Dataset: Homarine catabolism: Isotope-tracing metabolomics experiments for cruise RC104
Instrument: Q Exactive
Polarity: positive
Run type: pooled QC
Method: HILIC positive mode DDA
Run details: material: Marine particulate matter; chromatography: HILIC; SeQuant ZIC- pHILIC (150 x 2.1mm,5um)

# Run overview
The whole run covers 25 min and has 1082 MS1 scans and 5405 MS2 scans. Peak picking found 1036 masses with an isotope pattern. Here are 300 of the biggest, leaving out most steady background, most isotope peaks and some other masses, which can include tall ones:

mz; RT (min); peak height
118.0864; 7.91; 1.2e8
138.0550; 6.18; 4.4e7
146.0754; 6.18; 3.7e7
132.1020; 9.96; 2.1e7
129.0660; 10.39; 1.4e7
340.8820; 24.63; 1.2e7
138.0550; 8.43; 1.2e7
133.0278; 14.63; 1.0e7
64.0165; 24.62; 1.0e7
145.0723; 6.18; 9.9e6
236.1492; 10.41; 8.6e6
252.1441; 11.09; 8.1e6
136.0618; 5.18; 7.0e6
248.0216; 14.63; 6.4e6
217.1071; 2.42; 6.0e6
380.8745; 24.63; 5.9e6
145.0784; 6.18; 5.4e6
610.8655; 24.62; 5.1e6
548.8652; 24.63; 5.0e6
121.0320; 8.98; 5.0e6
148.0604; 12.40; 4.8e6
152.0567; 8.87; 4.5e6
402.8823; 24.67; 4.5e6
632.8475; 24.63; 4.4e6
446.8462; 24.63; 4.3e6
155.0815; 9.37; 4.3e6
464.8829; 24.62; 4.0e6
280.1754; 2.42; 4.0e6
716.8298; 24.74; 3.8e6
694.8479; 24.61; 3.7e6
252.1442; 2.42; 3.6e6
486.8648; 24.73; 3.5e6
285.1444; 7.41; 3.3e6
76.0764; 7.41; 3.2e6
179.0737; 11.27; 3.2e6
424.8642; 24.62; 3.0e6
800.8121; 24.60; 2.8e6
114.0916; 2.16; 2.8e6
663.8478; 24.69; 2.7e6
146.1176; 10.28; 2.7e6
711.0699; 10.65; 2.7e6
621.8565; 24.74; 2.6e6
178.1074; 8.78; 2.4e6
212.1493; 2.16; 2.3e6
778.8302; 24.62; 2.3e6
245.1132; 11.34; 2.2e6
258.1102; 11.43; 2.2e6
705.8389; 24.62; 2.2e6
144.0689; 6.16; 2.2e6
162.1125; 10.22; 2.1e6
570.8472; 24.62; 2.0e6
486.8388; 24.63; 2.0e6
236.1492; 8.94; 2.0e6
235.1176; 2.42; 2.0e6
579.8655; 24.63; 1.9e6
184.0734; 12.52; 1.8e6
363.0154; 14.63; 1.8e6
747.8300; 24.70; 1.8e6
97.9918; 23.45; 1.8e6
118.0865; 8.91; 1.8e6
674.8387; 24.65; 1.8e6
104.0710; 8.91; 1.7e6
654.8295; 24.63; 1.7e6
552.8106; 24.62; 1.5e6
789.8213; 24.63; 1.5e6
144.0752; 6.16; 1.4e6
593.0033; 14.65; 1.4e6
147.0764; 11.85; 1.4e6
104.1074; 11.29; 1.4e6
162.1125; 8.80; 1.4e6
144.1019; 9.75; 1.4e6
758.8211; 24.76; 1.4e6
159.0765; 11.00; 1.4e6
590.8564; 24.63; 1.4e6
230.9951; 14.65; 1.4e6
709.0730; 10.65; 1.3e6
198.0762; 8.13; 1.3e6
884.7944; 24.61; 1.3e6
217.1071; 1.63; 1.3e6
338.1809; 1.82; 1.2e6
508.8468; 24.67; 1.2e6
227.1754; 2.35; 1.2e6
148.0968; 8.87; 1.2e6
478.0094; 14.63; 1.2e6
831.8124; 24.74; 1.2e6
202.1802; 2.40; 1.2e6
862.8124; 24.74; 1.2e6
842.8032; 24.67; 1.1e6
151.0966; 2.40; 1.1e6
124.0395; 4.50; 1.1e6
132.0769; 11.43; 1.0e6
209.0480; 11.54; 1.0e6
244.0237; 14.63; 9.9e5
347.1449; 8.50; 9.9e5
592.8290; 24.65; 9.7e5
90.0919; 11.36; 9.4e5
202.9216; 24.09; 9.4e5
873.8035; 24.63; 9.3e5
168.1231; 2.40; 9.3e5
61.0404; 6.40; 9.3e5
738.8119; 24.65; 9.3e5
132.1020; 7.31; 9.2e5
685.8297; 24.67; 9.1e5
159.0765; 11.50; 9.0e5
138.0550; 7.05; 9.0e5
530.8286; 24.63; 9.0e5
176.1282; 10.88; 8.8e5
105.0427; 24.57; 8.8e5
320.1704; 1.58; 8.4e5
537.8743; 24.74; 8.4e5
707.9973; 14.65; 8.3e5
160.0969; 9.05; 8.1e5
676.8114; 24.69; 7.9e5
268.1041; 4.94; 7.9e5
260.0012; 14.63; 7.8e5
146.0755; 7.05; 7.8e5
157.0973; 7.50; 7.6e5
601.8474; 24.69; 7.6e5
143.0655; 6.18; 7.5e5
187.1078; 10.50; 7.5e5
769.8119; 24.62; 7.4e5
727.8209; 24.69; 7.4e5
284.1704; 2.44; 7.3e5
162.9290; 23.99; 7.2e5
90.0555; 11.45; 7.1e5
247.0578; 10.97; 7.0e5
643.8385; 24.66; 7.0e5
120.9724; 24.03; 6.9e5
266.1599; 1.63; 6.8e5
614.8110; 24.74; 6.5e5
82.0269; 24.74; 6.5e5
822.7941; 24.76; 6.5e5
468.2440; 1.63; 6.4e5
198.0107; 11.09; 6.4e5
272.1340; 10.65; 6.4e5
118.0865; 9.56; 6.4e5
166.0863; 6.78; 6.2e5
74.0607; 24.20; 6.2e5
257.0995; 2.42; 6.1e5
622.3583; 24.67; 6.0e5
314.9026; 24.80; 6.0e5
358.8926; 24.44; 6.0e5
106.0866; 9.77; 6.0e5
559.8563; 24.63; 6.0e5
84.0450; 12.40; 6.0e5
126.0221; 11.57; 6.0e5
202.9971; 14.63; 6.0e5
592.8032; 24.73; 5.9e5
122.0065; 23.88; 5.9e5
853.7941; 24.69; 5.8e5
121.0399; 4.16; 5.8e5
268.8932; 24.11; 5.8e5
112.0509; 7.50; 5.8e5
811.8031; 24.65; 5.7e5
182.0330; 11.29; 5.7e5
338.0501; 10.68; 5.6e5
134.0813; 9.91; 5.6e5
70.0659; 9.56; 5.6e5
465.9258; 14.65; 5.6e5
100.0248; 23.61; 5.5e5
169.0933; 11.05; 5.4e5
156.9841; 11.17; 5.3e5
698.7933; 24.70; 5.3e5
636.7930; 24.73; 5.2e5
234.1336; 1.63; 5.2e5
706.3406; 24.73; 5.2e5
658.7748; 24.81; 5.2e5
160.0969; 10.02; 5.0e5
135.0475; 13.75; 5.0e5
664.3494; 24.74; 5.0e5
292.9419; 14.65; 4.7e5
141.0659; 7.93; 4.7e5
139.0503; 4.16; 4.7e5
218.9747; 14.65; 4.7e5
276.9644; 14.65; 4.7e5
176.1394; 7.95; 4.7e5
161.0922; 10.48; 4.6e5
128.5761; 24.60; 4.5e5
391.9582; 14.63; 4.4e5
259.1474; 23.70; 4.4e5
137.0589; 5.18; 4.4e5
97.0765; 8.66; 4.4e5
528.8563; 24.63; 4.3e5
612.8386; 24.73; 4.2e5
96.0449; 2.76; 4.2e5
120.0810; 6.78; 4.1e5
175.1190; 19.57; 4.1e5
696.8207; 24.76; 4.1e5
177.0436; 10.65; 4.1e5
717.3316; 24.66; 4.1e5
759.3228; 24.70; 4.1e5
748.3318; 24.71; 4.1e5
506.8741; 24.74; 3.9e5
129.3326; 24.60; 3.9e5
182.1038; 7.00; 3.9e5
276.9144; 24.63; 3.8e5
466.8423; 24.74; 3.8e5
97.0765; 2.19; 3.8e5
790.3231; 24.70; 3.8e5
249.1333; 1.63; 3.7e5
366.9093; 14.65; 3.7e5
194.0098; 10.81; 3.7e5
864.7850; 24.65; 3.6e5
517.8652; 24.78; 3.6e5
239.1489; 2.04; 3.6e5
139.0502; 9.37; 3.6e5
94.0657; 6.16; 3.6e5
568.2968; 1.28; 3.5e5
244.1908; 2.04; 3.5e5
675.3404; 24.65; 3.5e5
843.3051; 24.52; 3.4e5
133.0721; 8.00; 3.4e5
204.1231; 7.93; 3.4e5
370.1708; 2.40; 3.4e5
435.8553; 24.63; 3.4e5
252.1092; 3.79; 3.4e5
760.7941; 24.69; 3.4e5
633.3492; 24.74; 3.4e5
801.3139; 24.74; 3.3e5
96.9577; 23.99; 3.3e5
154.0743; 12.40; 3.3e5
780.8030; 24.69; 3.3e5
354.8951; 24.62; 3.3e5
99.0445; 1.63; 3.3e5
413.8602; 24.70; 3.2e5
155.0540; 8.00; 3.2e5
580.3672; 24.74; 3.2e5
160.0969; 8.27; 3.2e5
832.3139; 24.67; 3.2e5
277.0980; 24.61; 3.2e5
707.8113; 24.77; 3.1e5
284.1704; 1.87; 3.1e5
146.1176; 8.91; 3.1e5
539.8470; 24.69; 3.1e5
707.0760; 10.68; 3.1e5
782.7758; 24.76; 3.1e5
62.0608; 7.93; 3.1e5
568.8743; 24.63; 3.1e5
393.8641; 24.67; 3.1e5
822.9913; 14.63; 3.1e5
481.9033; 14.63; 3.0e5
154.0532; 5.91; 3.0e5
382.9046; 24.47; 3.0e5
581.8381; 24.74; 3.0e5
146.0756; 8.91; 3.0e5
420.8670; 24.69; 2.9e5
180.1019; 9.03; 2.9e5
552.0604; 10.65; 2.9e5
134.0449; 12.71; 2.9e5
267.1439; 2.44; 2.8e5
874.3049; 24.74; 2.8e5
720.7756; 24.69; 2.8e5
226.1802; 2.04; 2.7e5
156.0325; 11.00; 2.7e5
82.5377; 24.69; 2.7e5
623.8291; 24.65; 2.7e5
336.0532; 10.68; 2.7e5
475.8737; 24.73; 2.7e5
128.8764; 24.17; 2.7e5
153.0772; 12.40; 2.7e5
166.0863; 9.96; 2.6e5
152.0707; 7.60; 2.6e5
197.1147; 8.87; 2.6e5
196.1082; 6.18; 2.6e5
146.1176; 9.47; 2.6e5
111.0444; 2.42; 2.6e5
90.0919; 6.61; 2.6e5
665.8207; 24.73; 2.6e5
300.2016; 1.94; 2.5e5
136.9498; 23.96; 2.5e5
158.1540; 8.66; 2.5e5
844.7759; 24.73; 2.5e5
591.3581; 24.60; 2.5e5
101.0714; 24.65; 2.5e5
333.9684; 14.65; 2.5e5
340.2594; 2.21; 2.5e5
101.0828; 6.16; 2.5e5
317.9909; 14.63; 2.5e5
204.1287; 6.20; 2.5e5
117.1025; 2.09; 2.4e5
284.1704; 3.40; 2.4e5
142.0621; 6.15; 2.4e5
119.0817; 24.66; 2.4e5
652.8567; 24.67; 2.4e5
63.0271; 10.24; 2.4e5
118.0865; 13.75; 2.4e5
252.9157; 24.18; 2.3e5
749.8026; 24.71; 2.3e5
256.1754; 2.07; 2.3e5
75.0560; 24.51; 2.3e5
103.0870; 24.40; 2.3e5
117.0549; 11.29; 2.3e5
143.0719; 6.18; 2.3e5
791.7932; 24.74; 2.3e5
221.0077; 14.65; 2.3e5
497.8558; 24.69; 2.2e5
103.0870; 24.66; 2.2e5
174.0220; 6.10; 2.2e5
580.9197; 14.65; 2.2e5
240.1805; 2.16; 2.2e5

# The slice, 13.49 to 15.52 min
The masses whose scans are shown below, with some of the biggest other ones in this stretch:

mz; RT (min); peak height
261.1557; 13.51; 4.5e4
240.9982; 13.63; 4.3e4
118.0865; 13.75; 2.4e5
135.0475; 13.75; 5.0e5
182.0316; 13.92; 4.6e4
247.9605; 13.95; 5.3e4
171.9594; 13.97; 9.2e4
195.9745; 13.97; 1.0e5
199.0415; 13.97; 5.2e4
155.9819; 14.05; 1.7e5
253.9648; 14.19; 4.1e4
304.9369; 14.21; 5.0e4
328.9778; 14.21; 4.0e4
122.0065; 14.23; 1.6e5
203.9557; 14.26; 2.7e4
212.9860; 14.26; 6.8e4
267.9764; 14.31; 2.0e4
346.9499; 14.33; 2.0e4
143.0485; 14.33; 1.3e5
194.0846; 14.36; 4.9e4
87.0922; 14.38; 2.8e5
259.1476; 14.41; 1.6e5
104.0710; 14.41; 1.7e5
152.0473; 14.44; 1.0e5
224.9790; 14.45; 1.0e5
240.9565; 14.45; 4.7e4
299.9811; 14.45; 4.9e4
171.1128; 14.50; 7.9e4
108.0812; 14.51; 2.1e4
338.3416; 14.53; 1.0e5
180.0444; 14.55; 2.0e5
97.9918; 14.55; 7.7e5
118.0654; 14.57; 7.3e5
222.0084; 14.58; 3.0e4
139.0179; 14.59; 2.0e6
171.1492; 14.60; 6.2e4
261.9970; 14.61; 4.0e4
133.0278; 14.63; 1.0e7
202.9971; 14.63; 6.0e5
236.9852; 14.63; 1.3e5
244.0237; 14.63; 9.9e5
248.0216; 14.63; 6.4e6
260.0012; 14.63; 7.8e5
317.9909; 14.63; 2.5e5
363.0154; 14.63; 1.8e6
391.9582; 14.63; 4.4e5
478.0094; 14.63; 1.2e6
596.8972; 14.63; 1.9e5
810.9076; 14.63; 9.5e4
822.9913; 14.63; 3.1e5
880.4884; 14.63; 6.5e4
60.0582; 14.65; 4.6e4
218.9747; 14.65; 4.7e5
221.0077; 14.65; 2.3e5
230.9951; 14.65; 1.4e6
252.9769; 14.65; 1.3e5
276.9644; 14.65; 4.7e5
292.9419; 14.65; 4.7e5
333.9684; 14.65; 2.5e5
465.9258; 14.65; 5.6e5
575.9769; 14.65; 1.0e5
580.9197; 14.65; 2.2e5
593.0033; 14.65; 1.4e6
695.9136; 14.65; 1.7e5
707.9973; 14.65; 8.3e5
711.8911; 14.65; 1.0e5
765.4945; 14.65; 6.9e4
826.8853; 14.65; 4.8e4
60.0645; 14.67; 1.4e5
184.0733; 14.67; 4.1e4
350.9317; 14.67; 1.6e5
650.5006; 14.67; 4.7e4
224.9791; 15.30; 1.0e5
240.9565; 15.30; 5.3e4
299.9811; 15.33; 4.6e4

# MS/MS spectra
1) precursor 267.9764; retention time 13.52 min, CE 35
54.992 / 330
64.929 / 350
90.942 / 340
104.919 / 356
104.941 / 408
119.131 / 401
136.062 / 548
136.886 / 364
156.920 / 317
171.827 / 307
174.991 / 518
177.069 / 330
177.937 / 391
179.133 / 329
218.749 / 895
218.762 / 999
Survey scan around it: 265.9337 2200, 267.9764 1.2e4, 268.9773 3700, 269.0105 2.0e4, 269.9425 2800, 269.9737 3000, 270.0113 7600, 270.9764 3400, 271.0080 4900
Reads as inorganic or metal-containing ion.

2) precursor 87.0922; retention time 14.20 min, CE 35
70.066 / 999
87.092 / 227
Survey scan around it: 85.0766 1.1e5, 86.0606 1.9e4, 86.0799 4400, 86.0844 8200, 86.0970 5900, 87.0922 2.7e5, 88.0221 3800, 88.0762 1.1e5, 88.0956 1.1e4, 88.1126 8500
C4H11N2+; most likely C4H10N2 as [M+H]+. No structure assigned.
Peak formulas, by exact mass: m/z 87.092 precursor; m/z 70.066 C4H8N+ (loss of NH3)
Candidates for C4H10N2 [M+H]+, with the chance of each: 2-methylprop-1-ene-1,1-diamine, CC(C)=C(N)N, p=11%; 1-imino-2-methylpropan-2-amine, CC(C)(N)C=N, p=4%; but-3-ene-1,1-diamine, C=CCC(N)N, p=4%; 2-(methylideneamino)propan-2-amine, C=NC(C)(C)N, p=4%; pyrrolidin-3-amine, NC1CCNC1, p=3%; none of these, p=74%

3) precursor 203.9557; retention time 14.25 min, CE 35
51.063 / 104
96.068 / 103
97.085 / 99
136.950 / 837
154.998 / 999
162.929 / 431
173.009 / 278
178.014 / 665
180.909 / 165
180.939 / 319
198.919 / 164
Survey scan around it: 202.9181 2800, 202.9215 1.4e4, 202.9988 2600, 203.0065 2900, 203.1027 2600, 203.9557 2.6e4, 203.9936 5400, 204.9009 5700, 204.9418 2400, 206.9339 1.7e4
Reads as inorganic or metal-containing ion. This scan alone may not settle the call.

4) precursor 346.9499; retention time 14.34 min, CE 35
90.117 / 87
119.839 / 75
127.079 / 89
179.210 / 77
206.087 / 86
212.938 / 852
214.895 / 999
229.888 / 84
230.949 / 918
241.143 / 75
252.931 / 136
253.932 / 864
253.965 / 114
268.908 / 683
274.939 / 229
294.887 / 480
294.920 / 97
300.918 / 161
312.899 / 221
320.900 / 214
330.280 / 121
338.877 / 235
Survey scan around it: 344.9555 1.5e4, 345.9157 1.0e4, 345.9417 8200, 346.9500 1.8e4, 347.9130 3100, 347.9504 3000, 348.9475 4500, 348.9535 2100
Reads as inorganic or metal-containing ion.

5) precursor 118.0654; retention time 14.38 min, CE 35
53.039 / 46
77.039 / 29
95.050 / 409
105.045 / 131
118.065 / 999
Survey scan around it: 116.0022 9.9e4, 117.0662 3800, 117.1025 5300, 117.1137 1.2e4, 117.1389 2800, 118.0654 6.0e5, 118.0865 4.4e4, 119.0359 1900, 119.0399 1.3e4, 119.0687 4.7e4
Best ion formula, uncertain: C8H8N+.

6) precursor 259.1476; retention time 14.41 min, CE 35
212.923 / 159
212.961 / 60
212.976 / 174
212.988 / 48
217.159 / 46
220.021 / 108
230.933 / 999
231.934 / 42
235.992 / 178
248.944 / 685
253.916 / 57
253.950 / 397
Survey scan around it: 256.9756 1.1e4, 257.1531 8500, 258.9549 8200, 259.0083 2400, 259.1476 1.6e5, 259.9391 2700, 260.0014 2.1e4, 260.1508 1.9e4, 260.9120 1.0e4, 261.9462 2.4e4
Reads as inorganic or metal-containing ion.

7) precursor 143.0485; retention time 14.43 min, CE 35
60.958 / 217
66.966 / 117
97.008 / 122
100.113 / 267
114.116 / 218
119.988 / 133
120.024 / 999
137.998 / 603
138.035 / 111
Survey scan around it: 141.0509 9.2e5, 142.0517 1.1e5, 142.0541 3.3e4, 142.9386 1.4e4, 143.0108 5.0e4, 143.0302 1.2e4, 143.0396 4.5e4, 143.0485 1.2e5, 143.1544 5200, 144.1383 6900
No formula scored well. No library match. The spectrum may be mixed.

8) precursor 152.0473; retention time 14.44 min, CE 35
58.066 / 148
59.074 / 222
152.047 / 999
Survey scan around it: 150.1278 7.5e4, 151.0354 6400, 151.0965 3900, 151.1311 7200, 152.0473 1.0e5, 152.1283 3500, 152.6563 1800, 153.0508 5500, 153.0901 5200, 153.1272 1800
C6H11KNO+; most likely C6H11NO as [M+K]+. No structure assigned. Another ion of the same compound would help confirm this.
Peak formulas, by exact mass: m/z 152.047 precursor; m/z 58.066 C3H8N+ (loss of C3H3KO)

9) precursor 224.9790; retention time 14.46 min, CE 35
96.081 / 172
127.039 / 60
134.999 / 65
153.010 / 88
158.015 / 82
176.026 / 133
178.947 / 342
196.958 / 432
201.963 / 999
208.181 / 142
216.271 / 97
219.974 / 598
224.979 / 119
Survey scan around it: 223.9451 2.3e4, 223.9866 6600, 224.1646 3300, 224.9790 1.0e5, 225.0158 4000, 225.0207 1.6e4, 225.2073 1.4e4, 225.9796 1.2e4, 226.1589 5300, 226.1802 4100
No formula scored well. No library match.

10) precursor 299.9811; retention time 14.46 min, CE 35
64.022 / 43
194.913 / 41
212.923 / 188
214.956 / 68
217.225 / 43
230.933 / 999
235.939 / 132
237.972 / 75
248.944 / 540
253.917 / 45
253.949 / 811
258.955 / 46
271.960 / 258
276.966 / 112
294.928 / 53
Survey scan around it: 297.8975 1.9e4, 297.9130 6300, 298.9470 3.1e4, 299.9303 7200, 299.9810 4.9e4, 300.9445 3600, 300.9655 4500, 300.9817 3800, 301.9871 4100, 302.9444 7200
Reads as inorganic or metal-containing ion.

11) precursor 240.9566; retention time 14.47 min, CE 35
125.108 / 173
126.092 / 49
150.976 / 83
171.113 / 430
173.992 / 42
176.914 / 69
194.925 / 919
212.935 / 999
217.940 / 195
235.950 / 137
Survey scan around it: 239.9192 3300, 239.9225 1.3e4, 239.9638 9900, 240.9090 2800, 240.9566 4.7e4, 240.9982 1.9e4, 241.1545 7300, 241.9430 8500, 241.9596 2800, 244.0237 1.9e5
Reads as inorganic or metal-containing ion.

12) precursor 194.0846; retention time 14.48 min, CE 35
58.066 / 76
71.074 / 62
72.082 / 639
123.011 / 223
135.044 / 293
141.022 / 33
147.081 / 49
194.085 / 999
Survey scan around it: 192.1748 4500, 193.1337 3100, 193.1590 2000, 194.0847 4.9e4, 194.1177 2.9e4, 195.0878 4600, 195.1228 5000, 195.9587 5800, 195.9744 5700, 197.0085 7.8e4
Best ion formula, uncertain: C7H16NO3S+.
Peak formulas, by exact mass: m/z 194.085 precursor; m/z 123.011 C3H7O3S+ (loss of C4H9N); m/z 72.082 C4H10N+ (loss of C3H6O3S); m/z 58.066 C3H8N+ (loss of C4H8O3S)

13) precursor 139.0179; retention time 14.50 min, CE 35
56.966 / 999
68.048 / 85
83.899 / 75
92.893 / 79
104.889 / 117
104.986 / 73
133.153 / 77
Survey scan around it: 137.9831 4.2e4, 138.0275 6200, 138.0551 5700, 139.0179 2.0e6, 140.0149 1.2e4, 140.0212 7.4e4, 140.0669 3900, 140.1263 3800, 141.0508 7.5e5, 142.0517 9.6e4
Reads as inorganic or metal-containing ion.

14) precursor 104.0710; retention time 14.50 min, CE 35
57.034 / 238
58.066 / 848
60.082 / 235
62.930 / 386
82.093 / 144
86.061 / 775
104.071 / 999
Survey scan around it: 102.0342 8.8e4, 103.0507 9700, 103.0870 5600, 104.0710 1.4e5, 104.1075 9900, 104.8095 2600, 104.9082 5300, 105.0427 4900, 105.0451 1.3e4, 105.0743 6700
Likely 3-aminoisobutanoic acid, CC(CN)C(=O)O (C4H9NO2, [M+H]+).
Peak formulas, by exact mass: m/z 104.071 precursor; m/z 86.061 C4H8NO+ (loss of H2O); m/z 60.082 C3H10N+ (loss of CO2); m/z 58.066 C3H8N+ (loss of CH2O2); m/z 57.034 C3H5O+ (loss of CH5NO)
Candidates for C4H9NO2 [M+H]+, with the chance of each: 3-aminoisobutanoic acid, CC(CN)C(=O)O, p=76%; none of these, p=24%

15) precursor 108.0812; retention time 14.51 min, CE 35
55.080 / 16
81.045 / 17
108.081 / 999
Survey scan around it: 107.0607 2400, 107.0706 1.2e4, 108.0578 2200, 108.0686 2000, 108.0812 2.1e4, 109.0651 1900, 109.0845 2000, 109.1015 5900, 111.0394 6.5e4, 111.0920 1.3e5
Best ion formula, uncertain: C7H10N+. May be an in-source fragment.

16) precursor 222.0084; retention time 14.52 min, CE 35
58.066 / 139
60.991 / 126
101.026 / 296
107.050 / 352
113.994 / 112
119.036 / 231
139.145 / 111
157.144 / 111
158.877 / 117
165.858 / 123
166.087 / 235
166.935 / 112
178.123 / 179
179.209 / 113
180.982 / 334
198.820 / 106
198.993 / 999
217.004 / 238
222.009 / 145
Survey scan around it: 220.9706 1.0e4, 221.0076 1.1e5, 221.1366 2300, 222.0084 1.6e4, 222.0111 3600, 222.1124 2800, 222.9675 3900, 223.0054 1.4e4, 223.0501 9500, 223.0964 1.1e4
Small ions: 119.036 C5H3N4+. No formula scored well. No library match.

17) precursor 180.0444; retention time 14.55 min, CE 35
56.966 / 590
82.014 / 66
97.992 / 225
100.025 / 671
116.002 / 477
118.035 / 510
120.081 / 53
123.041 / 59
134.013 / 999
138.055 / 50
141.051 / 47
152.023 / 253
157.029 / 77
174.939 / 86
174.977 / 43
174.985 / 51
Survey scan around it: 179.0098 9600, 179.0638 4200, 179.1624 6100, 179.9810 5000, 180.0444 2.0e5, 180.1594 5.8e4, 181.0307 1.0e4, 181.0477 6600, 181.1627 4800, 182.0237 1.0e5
No formula scored well. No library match.

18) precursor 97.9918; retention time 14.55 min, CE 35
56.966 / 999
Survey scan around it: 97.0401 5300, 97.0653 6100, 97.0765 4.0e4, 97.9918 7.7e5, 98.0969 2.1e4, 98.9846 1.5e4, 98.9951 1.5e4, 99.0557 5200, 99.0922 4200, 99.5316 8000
Reads as inorganic or metal-containing ion. This scan alone may not settle the call.

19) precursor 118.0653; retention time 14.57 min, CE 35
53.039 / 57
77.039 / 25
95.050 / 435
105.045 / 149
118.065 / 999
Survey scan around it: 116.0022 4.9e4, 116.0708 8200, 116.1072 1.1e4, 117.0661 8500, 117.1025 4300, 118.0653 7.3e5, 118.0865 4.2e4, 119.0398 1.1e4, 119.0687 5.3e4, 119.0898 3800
Best ion formula, uncertain: C8H8N+.

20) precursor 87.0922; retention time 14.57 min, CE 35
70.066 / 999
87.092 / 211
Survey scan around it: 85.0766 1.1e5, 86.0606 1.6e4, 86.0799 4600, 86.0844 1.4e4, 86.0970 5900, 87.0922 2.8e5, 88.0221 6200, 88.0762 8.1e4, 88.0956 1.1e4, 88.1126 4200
C4H11N2+; most likely C4H10N2 as [M+H]+. No structure assigned.
Peak formulas, by exact mass: m/z 87.092 precursor; m/z 70.066 C4H8N+ (loss of NH3)
Candidates for C4H10N2 [M+H]+, with the chance of each: 2-methylprop-1-ene-1,1-diamine, CC(C)=C(N)N, p=11%; 1-imino-2-methylpropan-2-amine, CC(C)(N)C=N, p=4%; but-3-ene-1,1-diamine, C=CCC(N)N, p=4%; 2-(methylideneamino)propan-2-amine, C=NC(C)(C)N, p=4%; pyrrolidin-3-amine, NC1CCNC1, p=3%; none of these, p=74%

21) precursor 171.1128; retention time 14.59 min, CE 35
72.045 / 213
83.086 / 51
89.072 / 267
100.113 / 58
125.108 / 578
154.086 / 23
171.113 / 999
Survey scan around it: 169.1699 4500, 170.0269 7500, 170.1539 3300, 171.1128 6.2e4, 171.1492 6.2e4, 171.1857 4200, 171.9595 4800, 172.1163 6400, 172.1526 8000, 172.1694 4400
C8H15N2O2+; most likely C8H14N2O2 as [M+H]+. No structure assigned. Class: Carboxylic acids and derivatives. The spectrum may be mixed.
Peak formulas, by exact mass: m/z 171.113 precursor; m/z 154.086 C8H12NO2+ (loss of NH3); m/z 125.108 C7H13N2+ (loss of CH2O2); m/z 100.113 C6H14N+ (loss of C2HNO2); m/z 89.072 C3H9N2O+ (loss of C5H6O); m/z 83.086 C6H11+ (loss of C2H4N2O2); m/z 72.045 C3H6NO+ (loss of C5H9NO)

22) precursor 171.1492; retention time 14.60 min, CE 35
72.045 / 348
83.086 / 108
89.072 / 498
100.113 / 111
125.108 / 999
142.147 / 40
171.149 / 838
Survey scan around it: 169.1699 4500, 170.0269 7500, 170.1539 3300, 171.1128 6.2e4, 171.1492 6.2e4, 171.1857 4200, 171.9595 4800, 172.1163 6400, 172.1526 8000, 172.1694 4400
C9H19N2O+; most likely C9H18N2O as [M+H]+. No structure assigned. The spectrum may be mixed.
Peak formulas, by exact mass: m/z 171.149 precursor; m/z 125.108 C7H13N2+ (loss of C2H6O); m/z 100.113 C6H14N+ (loss of C3H5NO); m/z 89.072 C3H9N2O+ (loss of C6H10); m/z 83.086 C6H11+ (loss of C3H8N2O); m/z 72.045 C3H6NO+ (loss of C6H13N)

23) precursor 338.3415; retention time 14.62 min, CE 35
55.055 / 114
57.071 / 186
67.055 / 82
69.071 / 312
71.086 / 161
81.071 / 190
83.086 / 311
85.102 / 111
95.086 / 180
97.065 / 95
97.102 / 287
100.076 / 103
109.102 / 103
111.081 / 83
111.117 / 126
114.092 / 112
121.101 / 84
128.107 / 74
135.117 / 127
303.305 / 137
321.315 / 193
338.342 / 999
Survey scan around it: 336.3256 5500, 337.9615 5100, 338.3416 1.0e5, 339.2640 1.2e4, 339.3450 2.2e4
C22H44NO+; most likely C22H43NO as [M+H]+. No structure assigned. Class: Fatty Acyls.
Peak formulas, by exact mass: m/z 338.342 precursor; m/z 321.315 C22H41O+ (loss of NH3); m/z 135.117 C10H15+; m/z 128.107 C7H14NO+; m/z 121.101 C9H13+; m/z 114.092 C6H12NO+; m/z 111.117 C8H15+; m/z 111.081 C7H11O+; m/z 109.102 C8H13+; m/z 100.076 C5H10NO+; m/z 97.102 C7H13+; m/z 97.065 C6H9O+; m/z 95.086 C7H11+; m/z 85.102 C6H13+; m/z 83.086 C6H11+; m/z 81.071 C6H9+; m/z 71.086 C5H11+; m/z 69.071 C5H9+; m/z 67.055 C5H7+; m/z 57.071 C4H9+; m/z 55.055 C4H7+

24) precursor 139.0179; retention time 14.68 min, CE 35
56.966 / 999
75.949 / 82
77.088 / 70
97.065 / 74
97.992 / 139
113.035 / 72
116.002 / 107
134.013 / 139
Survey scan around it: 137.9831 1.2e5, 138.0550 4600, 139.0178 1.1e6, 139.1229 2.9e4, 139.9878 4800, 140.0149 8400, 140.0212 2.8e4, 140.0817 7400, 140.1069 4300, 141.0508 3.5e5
Probably not a sample metabolite as such: calcium adduct ion, CaC4H7N2O+. This scan alone may not settle the call.

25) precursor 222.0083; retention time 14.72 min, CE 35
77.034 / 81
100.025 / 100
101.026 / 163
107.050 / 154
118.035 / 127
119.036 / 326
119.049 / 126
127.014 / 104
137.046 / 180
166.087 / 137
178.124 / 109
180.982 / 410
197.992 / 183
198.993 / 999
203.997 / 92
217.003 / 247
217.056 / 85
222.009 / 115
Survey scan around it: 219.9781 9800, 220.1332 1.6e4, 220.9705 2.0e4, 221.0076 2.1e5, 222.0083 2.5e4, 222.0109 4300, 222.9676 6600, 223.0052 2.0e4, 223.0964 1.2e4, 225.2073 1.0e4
Probably not a sample metabolite as such: iron adduct ion, FeC8H10N2O2+.

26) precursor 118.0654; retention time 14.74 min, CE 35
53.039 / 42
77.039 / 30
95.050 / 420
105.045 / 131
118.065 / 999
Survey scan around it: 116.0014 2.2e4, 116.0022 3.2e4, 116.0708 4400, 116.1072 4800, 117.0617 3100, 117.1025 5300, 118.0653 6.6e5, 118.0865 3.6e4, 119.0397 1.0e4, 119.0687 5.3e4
Best ion formula, uncertain: C8H8N+.

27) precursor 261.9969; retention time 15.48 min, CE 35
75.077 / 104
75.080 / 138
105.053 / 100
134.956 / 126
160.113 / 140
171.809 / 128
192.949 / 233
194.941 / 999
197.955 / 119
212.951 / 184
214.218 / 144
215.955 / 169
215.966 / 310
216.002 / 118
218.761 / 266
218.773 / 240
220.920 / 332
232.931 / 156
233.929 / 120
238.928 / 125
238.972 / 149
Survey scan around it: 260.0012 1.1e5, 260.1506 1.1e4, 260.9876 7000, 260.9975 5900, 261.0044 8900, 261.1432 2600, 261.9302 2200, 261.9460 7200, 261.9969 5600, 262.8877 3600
Reads as inorganic or metal-containing ion. The spectrum may be mixed.

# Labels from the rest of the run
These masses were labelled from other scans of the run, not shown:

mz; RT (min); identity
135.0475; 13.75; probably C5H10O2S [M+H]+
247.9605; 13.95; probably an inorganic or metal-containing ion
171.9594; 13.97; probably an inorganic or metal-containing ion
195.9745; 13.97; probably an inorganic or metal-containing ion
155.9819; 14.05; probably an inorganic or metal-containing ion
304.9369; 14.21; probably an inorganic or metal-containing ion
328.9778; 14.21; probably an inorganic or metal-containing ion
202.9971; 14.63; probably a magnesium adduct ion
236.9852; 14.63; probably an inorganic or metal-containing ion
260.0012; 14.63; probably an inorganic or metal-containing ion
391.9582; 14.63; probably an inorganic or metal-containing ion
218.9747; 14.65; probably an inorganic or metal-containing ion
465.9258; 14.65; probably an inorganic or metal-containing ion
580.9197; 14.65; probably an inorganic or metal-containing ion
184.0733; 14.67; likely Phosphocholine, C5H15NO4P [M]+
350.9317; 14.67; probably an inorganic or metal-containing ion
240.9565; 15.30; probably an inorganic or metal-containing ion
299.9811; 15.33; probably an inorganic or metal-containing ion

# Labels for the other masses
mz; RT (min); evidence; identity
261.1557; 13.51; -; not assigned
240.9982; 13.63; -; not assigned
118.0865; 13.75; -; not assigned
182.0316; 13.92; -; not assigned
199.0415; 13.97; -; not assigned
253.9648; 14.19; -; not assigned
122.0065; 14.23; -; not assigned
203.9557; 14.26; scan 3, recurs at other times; probably an inorganic or metal-containing ion (perhaps background, or a peak's tail)
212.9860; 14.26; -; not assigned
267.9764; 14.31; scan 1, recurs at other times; probably an inorganic or metal-containing ion (perhaps background, or a peak's tail)
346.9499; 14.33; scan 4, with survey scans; probably an isotope peak of 344.9554
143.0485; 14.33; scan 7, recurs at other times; not assigned (perhaps background, or a peak's tail)
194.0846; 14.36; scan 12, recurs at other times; tentatively C7H16NO3S+ (perhaps background, or a peak's tail)
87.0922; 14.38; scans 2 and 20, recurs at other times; probably C4H10N2 [M+H]+ (perhaps background, or a peak's tail)
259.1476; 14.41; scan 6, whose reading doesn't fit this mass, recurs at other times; not assigned (perhaps background, or a peak's tail)
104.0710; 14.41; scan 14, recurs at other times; likely 3-aminoisobutanoic acid, C4H9NO2 [M+H]+ (perhaps background, or a peak's tail)
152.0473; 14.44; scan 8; probably C6H11NO [M+K]+
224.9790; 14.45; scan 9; not assigned
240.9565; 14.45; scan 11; probably an inorganic or metal-containing ion
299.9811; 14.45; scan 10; probably an inorganic or metal-containing ion
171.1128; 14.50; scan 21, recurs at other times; probably C8H14N2O2 [M+H]+ (the spectrum may be mixed) (perhaps background, or a peak's tail)
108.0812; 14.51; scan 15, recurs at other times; tentatively C7H10N+ (perhaps background, or a peak's tail)
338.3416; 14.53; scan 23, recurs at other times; probably C22H43NO [M+H]+ (perhaps background, or a peak's tail)
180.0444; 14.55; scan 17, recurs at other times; not assigned (perhaps background, or a peak's tail)
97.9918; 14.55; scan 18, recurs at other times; probably an inorganic or metal-containing ion (perhaps background, or a peak's tail)
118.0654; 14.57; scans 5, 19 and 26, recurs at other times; tentatively C8H8N+ (perhaps background, or a peak's tail)
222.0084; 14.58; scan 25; probably an iron adduct ion
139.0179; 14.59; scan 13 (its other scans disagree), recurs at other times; probably an inorganic or metal-containing ion (perhaps background, or a peak's tail)
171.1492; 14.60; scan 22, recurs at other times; probably C9H18N2O [M+H]+ (the spectrum may be mixed) (perhaps background, or a peak's tail)
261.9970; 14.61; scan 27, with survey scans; probably an isotope peak of 260.0012
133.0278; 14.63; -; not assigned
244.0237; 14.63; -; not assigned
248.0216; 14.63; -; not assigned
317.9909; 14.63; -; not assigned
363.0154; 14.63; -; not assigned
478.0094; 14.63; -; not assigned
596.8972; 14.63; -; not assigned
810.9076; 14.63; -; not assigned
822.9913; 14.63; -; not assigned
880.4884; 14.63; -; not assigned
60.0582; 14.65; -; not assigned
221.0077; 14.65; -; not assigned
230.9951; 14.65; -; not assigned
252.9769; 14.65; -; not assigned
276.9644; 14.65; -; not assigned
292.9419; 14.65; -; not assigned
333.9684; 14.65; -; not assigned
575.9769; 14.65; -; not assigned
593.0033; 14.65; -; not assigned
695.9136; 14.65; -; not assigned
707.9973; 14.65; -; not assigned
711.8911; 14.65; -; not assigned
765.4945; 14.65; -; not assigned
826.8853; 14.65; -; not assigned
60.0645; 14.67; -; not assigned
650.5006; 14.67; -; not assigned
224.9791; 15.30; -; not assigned